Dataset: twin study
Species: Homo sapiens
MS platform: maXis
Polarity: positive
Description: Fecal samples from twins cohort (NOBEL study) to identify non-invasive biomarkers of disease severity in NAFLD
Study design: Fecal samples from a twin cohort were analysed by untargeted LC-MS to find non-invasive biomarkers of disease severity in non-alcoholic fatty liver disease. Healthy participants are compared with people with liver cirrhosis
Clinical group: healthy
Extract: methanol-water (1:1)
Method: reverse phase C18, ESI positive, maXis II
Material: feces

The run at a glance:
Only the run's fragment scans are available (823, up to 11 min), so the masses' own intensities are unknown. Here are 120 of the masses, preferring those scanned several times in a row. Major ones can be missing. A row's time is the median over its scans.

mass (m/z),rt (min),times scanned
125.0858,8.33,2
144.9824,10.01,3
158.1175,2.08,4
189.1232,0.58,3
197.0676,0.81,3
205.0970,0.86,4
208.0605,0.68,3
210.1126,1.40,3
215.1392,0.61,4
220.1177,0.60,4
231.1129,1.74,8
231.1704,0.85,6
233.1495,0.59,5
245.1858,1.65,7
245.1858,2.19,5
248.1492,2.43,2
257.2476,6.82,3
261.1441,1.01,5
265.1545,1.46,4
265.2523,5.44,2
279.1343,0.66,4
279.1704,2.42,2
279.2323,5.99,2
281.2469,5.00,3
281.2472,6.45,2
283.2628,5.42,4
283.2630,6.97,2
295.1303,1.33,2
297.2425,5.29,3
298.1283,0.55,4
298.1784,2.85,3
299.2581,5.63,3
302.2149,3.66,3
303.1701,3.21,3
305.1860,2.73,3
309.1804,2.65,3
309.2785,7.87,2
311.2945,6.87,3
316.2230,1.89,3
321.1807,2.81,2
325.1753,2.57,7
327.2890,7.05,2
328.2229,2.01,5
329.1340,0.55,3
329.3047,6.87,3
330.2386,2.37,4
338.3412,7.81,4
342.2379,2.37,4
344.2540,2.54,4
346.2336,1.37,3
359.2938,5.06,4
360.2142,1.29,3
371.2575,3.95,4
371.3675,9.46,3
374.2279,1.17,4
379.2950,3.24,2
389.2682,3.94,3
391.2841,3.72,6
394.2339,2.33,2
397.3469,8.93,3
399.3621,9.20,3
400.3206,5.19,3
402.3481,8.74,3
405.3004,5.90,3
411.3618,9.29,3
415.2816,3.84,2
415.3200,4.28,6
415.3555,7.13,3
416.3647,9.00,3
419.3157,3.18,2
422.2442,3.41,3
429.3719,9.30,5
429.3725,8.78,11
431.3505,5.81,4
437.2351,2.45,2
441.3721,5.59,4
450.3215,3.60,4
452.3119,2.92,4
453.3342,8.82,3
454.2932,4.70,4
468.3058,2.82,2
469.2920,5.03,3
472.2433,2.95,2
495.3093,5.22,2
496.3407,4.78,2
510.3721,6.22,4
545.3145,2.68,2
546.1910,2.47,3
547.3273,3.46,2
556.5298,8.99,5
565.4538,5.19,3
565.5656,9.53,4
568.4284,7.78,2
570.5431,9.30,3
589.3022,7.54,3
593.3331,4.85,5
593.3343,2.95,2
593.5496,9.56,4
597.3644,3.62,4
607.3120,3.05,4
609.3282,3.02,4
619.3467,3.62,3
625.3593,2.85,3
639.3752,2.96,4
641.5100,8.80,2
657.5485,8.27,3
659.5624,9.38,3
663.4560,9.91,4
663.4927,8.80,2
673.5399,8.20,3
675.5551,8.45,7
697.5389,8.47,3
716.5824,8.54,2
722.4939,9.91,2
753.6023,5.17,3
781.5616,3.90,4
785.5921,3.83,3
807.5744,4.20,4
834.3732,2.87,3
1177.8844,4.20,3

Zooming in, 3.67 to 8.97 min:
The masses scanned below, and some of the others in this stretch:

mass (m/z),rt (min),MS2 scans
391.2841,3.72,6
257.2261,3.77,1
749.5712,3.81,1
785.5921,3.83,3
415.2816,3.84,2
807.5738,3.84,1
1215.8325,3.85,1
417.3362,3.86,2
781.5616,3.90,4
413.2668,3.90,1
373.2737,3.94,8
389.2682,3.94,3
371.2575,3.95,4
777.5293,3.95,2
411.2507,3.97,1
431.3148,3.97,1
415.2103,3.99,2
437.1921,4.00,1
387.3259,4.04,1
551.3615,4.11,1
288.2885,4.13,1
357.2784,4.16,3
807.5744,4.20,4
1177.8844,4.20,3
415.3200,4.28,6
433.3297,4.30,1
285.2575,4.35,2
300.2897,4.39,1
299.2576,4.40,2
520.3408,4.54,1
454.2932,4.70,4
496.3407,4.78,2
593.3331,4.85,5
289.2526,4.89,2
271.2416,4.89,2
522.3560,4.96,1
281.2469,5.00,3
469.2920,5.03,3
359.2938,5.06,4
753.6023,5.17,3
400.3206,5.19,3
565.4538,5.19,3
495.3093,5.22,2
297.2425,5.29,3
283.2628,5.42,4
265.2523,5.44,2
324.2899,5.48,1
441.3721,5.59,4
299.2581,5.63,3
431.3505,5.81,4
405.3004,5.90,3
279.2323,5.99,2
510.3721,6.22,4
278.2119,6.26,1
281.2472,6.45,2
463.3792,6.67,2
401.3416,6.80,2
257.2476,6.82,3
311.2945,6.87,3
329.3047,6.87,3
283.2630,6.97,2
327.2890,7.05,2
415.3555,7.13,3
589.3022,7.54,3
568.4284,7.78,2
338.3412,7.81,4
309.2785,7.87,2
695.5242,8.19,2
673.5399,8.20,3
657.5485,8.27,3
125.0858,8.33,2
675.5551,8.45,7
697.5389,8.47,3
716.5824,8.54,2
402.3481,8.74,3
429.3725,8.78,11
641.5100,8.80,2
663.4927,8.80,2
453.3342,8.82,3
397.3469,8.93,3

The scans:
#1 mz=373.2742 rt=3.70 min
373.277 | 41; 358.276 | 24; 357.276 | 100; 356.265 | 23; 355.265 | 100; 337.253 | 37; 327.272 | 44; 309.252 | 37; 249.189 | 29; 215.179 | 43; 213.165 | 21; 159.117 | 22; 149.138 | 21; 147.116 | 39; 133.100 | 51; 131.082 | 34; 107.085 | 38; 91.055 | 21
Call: Ion formula C24H37O3+; adduct and structure open.

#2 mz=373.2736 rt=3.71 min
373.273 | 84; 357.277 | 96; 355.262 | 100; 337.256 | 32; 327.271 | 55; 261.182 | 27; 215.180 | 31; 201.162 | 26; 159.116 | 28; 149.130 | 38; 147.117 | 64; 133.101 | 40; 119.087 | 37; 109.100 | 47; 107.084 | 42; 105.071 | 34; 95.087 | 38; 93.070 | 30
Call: Ion formula C24H37O3+; adduct and structure open.

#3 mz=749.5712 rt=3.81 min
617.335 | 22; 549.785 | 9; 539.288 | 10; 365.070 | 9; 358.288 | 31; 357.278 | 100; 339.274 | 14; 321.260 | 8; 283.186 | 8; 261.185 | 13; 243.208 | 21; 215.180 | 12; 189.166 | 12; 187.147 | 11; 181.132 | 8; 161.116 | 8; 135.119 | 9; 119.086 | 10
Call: Ion formula probably C48H77O6+.
Fragment ions:
  358.288: C24H38O2+•
  357.278: C24H37O2+
  261.185: C17H25O2+
  215.180: C16H23+
  187.147: C14H19+
  161.116: C8H17O3+
  119.086: C9H11+

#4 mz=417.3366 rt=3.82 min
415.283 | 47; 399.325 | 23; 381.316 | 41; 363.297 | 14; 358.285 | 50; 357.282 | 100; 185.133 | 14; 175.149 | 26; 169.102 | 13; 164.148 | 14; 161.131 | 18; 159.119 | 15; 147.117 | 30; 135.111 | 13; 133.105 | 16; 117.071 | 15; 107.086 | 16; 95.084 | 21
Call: Ion formula C27H45O3+; adduct and structure open.

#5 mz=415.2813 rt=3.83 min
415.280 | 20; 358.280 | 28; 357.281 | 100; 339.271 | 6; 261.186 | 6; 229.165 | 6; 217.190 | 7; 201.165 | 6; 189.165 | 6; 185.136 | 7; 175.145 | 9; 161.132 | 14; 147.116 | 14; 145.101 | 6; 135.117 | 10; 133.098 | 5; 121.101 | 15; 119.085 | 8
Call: Ion formula C24H40NaO4+; adduct and structure open. A better scan would help confirm this.

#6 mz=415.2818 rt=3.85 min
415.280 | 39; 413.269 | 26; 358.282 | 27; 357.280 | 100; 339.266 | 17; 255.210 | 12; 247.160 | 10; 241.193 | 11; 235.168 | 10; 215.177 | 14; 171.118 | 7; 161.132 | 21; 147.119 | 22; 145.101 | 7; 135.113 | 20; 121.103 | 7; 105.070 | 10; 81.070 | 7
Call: C24H40NaO4+; most likely C24H40O4 as [M+Na]+. No structure assigned. Class: Steroids and steroid derivatives.
Chance of each structure for C24H40O4 [M+Na]+:
  Avideoxycholic acid, CC(CCC(=O)O)C1C(O)CC2C3CCC4CC(O)CCC4(C)C3CCC21C: 0.09
  CC(CCC(=O)O)C1CCC2C3CCC4CC(O)CCC4(C)C3C(O)CC12C: 0.06
  CC(CCC(=O)O)C1CCC2C1C(C)CC1C2C(O)CC2CC(O)CCC21C: 0.03
  something else: 0.82
Fragment ions:
  415.280: C24H40NaO4+ (precursor)
  357.280: C24H37O2+
  255.210: C19H27+
  235.168: C15H23O2+
  161.132: C12H17+
  145.101: C11H13+
  105.070: C8H9+
  81.070: C6H9+

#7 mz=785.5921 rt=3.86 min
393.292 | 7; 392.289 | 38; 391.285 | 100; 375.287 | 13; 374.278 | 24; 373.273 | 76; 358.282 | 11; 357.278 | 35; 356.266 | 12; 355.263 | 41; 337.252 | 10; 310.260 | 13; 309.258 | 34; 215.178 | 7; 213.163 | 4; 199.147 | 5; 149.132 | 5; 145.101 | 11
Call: Comes out with scan 6, and together they fit one molecule, C24H40O4, as [M+Na]+ there and [2M+H]+ here. The ion is then C48H81O8+.
Fragment ions:
  391.285: C24H39O4+
  375.287: C24H39O3+
  373.273: C24H37O3+
  357.278: C24H37O2+
  355.263: C24H35O2+
  337.252: C24H33O+
  309.258: C23H33+
  215.178: C16H23+
  199.147: C15H19+
  149.132: C11H17+
  145.101: C11H13+

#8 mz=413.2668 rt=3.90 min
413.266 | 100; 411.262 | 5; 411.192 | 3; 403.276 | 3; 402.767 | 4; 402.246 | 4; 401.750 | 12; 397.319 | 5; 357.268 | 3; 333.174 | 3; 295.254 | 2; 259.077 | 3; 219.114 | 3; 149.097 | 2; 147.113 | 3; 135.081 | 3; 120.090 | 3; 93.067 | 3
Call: Ion formula probably C24H38NaO4+. A better scan would help confirm this.

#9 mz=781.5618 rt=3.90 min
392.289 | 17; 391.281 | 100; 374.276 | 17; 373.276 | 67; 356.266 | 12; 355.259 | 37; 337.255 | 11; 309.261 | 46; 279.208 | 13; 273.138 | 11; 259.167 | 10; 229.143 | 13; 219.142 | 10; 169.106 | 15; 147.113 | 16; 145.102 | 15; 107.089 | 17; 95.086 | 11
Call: Ion formula probably C48H77O8+. A better scan would help confirm this.

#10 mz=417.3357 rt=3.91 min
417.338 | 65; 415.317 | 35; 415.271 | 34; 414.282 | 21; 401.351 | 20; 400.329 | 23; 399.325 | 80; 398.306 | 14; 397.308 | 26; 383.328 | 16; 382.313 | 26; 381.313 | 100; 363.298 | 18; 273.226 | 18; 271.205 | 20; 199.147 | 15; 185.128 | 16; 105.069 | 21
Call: Ion formula C27H45O3+; adduct and structure open.

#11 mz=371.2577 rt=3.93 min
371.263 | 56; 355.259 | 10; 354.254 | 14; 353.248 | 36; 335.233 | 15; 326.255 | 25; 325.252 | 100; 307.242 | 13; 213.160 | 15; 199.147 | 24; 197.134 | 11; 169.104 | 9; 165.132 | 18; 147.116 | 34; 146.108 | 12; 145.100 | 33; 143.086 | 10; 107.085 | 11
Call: Precursor loses H2O to 353.248, CH2O2 to 325.252, CH2O2 + H2O to 307.242. Formula candidates: C24H35O3+, score 0.93. Assuming C24H35O3+: peaks explained: 353.248 C24H33O2+, 325.252 C23H33O+, 307.242 C23H31+, 199.147 C15H19+, 147.116 C11H15+, 143.086 C11H11+, 107.085 C8H11+. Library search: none.

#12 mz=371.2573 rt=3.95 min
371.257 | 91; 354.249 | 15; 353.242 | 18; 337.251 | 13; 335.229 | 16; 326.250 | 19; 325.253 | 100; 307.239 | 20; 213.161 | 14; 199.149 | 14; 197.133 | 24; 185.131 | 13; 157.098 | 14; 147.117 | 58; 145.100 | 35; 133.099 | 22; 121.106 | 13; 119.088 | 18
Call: Ion formula C24H35O3+; adduct and structure open. A better scan would help confirm this.
Chance of each structure:
  3,12-Diketocholanic acid, CC(CCC(=O)O)C1CCC2C3CCC4CC(=O)CCC4(C)C3CC(=O)C12C as [M+H-H2O]+: 0.24
  3-Oxo-5beta-chola-7,9(11)-dien-24-oic Acid, CC(CCC(=O)O)C1CCC2C3=CCC4CC(=O)CCC4(C)C3=CCC21C as [M+H]+: 0.09
  3,6-Diketocholanic acid, CC(CCC(=O)O)C1CCC2C3CC(=O)C4CC(=O)CCC4(C)C3CCC12C as [M+H-H2O]+: 0.04
  3,7-Diketocholanic acid, CC(CCC(=O)O)C1CCC2C3C(=O)CC4CC(=O)CCC4(C)C3CCC12C as [M+H-H2O]+: 0.04
  something else: 0.59
Fragment ions:
  371.257: C24H35O3+ (precursor)
  325.253: C23H33O+ (loss of CH2O2)
  199.149: C15H19+
  147.117: C11H15+
  145.100: C11H13+

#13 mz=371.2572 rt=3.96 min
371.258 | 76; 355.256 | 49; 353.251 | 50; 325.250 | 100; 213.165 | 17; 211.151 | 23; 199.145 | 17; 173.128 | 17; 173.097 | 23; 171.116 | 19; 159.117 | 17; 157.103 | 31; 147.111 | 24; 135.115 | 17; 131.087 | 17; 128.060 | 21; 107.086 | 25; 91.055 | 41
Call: Ion formula C24H35O3+; adduct and structure open.

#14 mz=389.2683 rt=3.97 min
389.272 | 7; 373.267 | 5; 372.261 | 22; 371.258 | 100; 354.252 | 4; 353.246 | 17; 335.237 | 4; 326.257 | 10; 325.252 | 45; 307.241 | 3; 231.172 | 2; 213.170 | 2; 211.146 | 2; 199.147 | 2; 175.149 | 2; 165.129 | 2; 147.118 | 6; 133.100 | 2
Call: [M+H]+ of C24H36O4; a weak lead is 3,12-Diketocholanic acid, CC(CCC(=O)O)C1CCC2C3CCC4CC(=O)CCC4(C)C3CC(=O)C12C or something close to it.
Chance of each structure for C24H36O4 [M+H]+:
  3,12-Diketocholanic acid, CC(CCC(=O)O)C1CCC2C3CCC4CC(=O)CCC4(C)C3CC(=O)C12C: 0.32
  7,12-Dioxo-5beta-cholan-24-oic acid, CC(CCC(=O)O)C1CCC2C3C(=O)CC4CCCCC4(C)C3CC(=O)C12C: 0.05
  something else: 0.63
Fragment ions:
  389.272: C24H37O4+ (precursor)
  371.258: C24H35O3+ (loss of H2O)
  353.246: C24H33O2+ (loss of 2 H2O)
  335.237: C24H31O+ (loss of 3 H2O)
  325.252: C23H33O+ (loss of CH2O2 + H2O)

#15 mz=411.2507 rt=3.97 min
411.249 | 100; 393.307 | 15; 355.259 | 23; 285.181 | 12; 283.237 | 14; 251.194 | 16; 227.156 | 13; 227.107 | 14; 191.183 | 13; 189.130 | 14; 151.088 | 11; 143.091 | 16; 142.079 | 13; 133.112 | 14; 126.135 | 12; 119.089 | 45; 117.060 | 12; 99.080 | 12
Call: Appears at about the same time as scan 14, and together they fit one molecule, C24H36O4, as [M+H]+ there and [M+Na]+ here. So this ion is probably C24H36NaO4+.

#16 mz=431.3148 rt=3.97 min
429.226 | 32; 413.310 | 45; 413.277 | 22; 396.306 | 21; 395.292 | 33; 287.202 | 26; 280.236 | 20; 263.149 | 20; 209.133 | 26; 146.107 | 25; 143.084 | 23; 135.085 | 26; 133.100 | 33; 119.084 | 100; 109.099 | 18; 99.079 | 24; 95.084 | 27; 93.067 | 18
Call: Ion formula C27H43O4+; adduct and structure open. A better scan would help confirm this. Much of the strong signal is not assigned to this ion.

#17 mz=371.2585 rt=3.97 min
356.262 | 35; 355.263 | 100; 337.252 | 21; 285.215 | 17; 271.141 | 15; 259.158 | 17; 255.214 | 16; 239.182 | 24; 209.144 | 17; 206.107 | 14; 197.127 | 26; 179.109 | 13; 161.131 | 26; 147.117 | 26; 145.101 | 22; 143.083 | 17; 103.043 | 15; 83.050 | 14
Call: Comes out with scan 14, and the two masses fit one molecule, C24H36O4, as [M+H]+ there and [M+H-H2O]+ here. The ion is then C24H35O3+.

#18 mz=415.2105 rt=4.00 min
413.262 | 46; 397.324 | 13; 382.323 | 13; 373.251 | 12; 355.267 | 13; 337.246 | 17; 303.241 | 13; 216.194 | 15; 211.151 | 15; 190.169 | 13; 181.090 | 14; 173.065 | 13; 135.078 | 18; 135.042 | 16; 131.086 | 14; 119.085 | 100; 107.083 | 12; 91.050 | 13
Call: Ion formula C24H31O6+; adduct and structure open. A better scan would help confirm this. Much of the strong signal is not assigned to this ion.

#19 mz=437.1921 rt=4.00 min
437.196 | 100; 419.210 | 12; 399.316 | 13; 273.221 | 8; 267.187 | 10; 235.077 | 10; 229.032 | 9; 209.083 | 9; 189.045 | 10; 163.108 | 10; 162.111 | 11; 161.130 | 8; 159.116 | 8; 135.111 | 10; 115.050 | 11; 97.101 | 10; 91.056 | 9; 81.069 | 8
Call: Ion formula probably C24H30NaO6+. A better scan would help confirm this.

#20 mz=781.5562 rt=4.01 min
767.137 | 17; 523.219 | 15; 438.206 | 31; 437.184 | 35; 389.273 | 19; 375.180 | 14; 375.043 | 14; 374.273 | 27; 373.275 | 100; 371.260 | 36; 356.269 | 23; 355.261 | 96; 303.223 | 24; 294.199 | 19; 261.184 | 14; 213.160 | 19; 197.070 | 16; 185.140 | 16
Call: Ion formula probably C48H77O8+. A better scan would help confirm this.

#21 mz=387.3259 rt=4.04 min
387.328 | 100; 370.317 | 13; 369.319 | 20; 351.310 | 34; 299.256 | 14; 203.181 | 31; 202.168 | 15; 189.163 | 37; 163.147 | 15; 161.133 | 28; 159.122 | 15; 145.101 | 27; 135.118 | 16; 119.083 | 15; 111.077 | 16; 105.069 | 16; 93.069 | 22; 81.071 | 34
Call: Ion formula probably C26H43O2+.

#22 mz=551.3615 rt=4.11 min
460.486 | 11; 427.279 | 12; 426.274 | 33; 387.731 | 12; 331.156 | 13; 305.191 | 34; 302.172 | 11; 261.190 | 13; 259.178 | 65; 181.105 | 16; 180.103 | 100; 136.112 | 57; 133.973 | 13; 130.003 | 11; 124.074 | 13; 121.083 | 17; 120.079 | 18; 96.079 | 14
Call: Fragments with one fitting formula: 136.112 C9H14N+. Formula: undetermined. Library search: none.

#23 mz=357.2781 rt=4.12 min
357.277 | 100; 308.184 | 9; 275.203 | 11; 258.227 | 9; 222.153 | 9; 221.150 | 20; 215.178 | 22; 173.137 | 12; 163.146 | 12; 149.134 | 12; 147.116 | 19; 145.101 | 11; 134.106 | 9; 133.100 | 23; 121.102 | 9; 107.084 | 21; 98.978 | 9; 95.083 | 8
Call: Ion formula C24H37O2+; adduct and structure open.

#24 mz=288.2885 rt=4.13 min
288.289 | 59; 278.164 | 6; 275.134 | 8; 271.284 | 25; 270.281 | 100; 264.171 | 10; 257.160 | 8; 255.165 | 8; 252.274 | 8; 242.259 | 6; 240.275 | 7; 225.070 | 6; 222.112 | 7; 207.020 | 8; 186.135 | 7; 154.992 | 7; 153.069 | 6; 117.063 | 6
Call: Ion formula probably C17H38NO2+.

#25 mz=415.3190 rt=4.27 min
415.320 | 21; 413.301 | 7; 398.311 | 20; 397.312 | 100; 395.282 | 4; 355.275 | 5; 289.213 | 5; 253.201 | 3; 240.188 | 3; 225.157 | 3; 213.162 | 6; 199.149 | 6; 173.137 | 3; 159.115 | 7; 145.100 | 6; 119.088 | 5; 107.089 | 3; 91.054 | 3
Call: [M+H-2H2O]+ of C27H46O5; a weak lead is trihydroxycholestanoic acid, CC(CCCC(C)C1CCC2C3C(O)CC4CC(O)CCC4(C)C3CC(O)C12C)C(=O)O or something close to it. A better scan would help confirm this.
Chance of each structure for C27H46O5 [M+H-2H2O]+:
  trihydroxycholestanoic acid, CC(CCCC(C)C1CCC2C3C(O)CC4CC(O)CCC4(C)C3CC(O)C12C)C(=O)O: 0.22
  1beta,3alpha,7alpha-trihydroxy-5beta-cholestan-26-oic acid, CC(CCCC(C)C1CCC2C3C(O)CC4CC(O)CC(O)C4(C)C3CCC12C)C(=O)O: 0.03
  CCC1C(O)C2C(CC(O)C3(C)C(C(C)CC(C)C(=O)O)CCC23)C2(C)CCC(O)CC12: 0.03
  something else: 0.72
Fragment ions:
  415.320: C27H43O3+ (precursor)
  397.312: C27H41O2+ (loss of H2O)
  213.162: C16H21+
  145.100: C11H13+

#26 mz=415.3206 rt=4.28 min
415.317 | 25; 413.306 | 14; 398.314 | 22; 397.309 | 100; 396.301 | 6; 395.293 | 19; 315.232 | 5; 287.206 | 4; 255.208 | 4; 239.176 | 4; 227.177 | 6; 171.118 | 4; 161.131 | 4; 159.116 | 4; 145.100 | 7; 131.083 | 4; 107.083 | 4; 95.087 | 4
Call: [M+H-2H2O]+ of C27H46O5; probably trihydroxycholestanoic acid, CC(CCCC(C)C1CCC2C3C(O)CC4CC(O)CCC4(C)C3CC(O)C12C)C(=O)O or a near isomer.
Chance of each structure for C27H46O5 [M+H-2H2O]+:
  trihydroxycholestanoic acid, CC(CCCC(C)C1CCC2C3C(O)CC4CC(O)CCC4(C)C3CC(O)C12C)C(=O)O: 0.21
  CC(CCCC(C)C1CC(O)C2C3C(O)CC4CC(O)CCC4(C)C3CCC12C)C(=O)O: 0.04
  CCC1C(O)C2C(CC(O)C3(C)C(C(C)CC(C)C(=O)O)CCC23)C2(C)CCC(O)CC12: 0.03
  something else: 0.72
Fragment ions:
  415.317: C27H43O3+ (precursor)
  397.309: C27H41O2+ (loss of H2O)
  315.232: C21H31O2+
  159.116: C12H15+
  145.100: C11H13+

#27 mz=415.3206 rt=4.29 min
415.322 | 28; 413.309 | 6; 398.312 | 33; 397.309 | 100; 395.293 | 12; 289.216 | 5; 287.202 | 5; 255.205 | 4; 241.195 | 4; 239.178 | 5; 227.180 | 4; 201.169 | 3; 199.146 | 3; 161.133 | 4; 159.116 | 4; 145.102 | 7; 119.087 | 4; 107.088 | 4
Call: [M+H-2H2O]+ of C27H46O5; probably trihydroxycholestanoic acid, CC(CCCC(C)C1CCC2C3C(O)CC4CC(O)CCC4(C)C3CC(O)C12C)C(=O)O or a near isomer.
Chance of each structure for C27H46O5 [M+H-2H2O]+:
  trihydroxycholestanoic acid, CC(CCCC(C)C1CCC2C3C(O)CC4CC(O)CCC4(C)C3CC(O)C12C)C(=O)O: 0.22
  CC(CCCC(C)C1CC(O)C2C3C(O)CC4CC(O)CCC4(C)C3CCC12C)C(=O)O: 0.04
  CCC1C(O)C2C(CC(O)C3(C)C(C(C)CC(C)C(=O)O)CCC23)C2(C)CCC(O)CC12: 0.03
  something else: 0.71
Fragment ions:
  415.322: C27H43O3+ (precursor)
  397.309: C27H41O2+ (loss of H2O)
  289.216: C19H29O2+
  287.202: C19H27O2+
  239.178: C18H23+
  161.133: C12H17+
  159.116: C12H15+
  145.102: C11H13+

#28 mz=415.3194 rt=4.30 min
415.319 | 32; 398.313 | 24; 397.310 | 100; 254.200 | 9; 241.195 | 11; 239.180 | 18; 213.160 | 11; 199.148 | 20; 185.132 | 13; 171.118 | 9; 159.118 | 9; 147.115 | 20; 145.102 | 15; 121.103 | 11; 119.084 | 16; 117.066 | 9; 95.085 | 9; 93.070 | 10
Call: C27H43O3+; most likely C27H46O5 as [M+H-2H2O]+. No structure assigned.
Chance of each structure for C27H46O5 [M+H-2H2O]+:
  CCC1C(O)C2C(CC(O)C3(C)C(C(C)CC(C)C(=O)O)CCC23)C2(C)CCC(O)CC12: 0.06
  trihydroxycholestanoic acid, CC(CCCC(C)C1CCC2C3C(O)CC4CC(O)CCC4(C)C3CC(O)C12C)C(=O)O: 0.05
  Anhydroscymnol, CC(CCC1OCC1CO)C1CCC2C3C(O)CC4CC(O)CCC4(C)C3CC(O)C12C: 0.03
  something else: 0.86
Fragment ions:
  415.319: C27H43O3+ (precursor)
  397.310: C27H41O2+ (loss of H2O)
  241.195: C18H25+
  239.180: C18H23+
  199.148: C15H19+
  185.132: C14H17+
  119.084: C9H11+
  95.085: C7H11+
  93.070: C7H9+

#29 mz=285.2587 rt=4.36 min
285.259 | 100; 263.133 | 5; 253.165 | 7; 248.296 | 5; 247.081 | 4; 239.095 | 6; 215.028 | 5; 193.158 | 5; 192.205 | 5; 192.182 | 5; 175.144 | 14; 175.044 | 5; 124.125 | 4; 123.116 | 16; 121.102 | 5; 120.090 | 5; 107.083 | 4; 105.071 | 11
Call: Ion formula probably C21H33+. A better scan would help confirm this.

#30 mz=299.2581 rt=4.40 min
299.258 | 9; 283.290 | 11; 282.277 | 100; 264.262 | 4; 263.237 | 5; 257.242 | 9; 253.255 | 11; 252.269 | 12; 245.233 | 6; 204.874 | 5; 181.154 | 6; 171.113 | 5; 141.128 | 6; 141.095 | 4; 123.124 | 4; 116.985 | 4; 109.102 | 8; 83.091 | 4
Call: Ion formula probably C18H35O3+. Much of the strong signal is not assigned to this ion.

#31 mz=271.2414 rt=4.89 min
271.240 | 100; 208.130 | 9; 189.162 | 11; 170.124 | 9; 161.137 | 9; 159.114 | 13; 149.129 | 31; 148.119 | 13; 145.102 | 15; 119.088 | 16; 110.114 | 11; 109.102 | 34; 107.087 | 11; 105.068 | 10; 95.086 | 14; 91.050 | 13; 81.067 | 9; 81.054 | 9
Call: Ion formula probably C20H31+.

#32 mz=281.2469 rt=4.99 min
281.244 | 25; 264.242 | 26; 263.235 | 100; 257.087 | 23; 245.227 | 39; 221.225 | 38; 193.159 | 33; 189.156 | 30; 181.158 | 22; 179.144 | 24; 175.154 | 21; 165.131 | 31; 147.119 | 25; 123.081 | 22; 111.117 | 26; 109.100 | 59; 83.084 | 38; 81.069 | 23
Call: Tentatively the lipid FA 18:2 (C18H32O2, [M+H]+). Much of the strong signal is not assigned to this ion.

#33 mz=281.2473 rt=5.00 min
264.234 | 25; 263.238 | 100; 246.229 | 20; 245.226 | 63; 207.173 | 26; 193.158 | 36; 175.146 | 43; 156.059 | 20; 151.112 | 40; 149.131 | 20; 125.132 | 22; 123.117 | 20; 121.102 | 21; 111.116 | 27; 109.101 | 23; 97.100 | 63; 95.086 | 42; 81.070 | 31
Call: Ion formula C18H33O2+; adduct and structure open.
Fragment ions:
  245.226: C18H29+ (loss of 2 H2O)
  207.173: C14H23O+ (loss of C4H10O)
  193.158: C13H21O+ (loss of C5H12O)
  151.112: C10H15O+
  149.131: C11H17+
  125.132: C9H17+
  123.117: C9H15+
  111.116: C8H15+
  109.101: C8H13+
  97.100: C7H13+
  95.086: C7H11+
  81.070: C6H9+

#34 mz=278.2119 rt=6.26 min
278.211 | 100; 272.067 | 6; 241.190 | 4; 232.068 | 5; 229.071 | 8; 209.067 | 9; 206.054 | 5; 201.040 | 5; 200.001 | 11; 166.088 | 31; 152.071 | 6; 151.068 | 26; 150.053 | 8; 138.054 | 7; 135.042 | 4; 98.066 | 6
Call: C17H28NO2+; most likely C17H27NO2 as [M+H]+. No structure assigned.

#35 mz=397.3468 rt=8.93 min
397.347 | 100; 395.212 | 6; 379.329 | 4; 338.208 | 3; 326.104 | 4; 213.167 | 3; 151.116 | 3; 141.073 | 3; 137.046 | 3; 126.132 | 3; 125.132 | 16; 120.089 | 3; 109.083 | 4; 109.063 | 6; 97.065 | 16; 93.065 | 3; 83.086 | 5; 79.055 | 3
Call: Ion formula probably C28H45O+.

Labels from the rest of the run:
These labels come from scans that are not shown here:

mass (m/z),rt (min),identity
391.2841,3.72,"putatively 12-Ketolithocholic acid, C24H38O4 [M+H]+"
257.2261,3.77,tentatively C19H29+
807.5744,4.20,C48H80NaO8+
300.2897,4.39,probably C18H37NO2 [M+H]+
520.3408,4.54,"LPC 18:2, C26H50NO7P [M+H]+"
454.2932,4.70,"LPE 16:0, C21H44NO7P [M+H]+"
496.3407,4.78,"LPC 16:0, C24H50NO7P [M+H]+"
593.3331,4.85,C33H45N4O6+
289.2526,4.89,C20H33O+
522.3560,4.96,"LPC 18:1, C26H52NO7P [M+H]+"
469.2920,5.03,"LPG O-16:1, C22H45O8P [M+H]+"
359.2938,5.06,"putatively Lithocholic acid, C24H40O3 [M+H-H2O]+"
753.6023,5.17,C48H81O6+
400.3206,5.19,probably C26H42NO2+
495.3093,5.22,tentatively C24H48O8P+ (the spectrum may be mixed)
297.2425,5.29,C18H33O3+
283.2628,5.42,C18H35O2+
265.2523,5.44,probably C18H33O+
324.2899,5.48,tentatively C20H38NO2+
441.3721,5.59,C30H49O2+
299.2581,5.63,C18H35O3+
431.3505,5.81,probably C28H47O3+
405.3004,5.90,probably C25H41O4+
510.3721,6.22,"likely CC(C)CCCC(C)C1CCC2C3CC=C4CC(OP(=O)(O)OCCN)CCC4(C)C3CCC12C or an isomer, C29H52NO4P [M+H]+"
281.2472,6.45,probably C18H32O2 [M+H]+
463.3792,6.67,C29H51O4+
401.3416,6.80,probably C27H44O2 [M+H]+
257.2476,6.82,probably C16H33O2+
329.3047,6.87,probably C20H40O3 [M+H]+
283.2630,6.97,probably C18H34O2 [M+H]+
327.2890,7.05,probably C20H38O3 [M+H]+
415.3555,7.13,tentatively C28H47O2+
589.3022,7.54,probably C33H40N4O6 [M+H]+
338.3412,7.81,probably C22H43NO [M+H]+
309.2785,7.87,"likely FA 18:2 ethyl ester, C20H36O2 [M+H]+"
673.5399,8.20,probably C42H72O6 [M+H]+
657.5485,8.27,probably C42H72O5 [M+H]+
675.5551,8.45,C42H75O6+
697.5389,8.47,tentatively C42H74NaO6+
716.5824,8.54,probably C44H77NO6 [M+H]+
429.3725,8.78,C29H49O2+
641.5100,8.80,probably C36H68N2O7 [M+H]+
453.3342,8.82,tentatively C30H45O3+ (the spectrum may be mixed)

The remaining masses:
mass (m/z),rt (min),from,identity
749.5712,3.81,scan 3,tentatively C48H77O6+
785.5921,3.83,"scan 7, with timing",probably [2M+H]+ of the molecule that gives 415.2816 (C24H40O4)
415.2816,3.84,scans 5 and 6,probably C24H40O4 [M+Na]+
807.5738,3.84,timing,probably [2M+Na]+ of the molecule that gives 415.2816 (C24H40O4)
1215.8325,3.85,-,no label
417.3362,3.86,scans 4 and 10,probably C27H45O3+
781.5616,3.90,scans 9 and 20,tentatively C48H77O8+
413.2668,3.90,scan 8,tentatively C24H38NaO4+
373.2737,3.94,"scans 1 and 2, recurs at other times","probably C24H37O3+ (perhaps background, or a peak's tail)"
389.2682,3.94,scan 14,"tentatively 3,12-Diketocholanic acid or an isomer, C24H36O4 [M+H]+"
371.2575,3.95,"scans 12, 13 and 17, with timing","probably [M+H-H2O]+ of the molecule that gives 389.2682 (tentatively 3,12-Diketocholanic acid or an isomer)"
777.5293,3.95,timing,"probably [2M+H]+ of the molecule that gives 389.2682 (tentatively 3,12-Diketocholanic acid or an isomer)"
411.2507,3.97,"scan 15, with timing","probably [M+Na]+ of the molecule that gives 389.2682 (tentatively 3,12-Diketocholanic acid or an isomer)"
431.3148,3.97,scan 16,probably C27H43O4+ (the spectrum may be mixed)
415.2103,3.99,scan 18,probably C24H31O6+ (the spectrum may be mixed)
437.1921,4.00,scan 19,tentatively C24H30NaO6+
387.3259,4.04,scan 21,tentatively C26H43O2+
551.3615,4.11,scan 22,no label
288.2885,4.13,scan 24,tentatively C17H38NO2+
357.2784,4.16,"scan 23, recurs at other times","probably C24H37O2+ (perhaps background, or a peak's tail)"
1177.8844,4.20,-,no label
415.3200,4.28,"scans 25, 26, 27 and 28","likely trihydroxycholestanoic acid or an isomer, C27H46O5 [M+H-2H2O]+"
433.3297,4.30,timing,probably [M+H-H2O]+ of the molecule that gives 415.3200 (likely trihydroxycholestanoic acid or an isomer)
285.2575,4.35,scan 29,tentatively C21H33+
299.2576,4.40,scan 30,tentatively C18H35O3+ (the spectrum may be mixed)
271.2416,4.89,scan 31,tentatively C20H31+
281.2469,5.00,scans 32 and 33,"tentatively FA 18:2, C18H32O2 [M+H]+ (the spectrum may be mixed)"
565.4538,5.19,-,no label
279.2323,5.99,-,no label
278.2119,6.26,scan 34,probably C17H27NO2 [M+H]+
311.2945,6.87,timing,probably [M+H-H2O]+ of the molecule that gives 329.3047 (C20H40O3)
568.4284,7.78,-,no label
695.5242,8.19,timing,probably [M+Na]+ of the molecule that gives 673.5399 (C42H72O6)
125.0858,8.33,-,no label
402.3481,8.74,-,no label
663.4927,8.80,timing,probably [M+Na]+ of the molecule that gives 641.5100 (C36H68N2O7)
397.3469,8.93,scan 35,tentatively C28H45O+

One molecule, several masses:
- At 3.84 min, 3 masses probably come from one molecule, C24H40O4: 415.2816 [M+Na]+, 785.5921 [2M+H]+ and 807.5738 [2M+Na]+.
- At 3.94 min, 4 masses probably come from one molecule, tentatively 3,12-Diketocholanic acid or an isomer (C24H36O4): 389.2682 [M+H]+, 411.2507 [M+Na]+, 371.2575 [M+H-H2O]+ and 777.5293 [2M+H]+.
- At 4.28 min, 2 masses probably come from one molecule, likely trihydroxycholestanoic acid or an isomer (C27H46O5): 415.3200 [M+H-2H2O]+ and 433.3297 [M+H-H2O]+.
- At 6.87 min, 2 masses probably come from one molecule, C20H40O3: 329.3047 [M+H]+ and 311.2945 [M+H-H2O]+.
- At 8.20 min, 2 masses probably come from one molecule, C42H72O6: 673.5399 [M+H]+ and 695.5242 [M+Na]+.
- At 8.80 min, 2 masses probably come from one molecule, C36H68N2O7: 641.5100 [M+H]+ and 663.4927 [M+Na]+.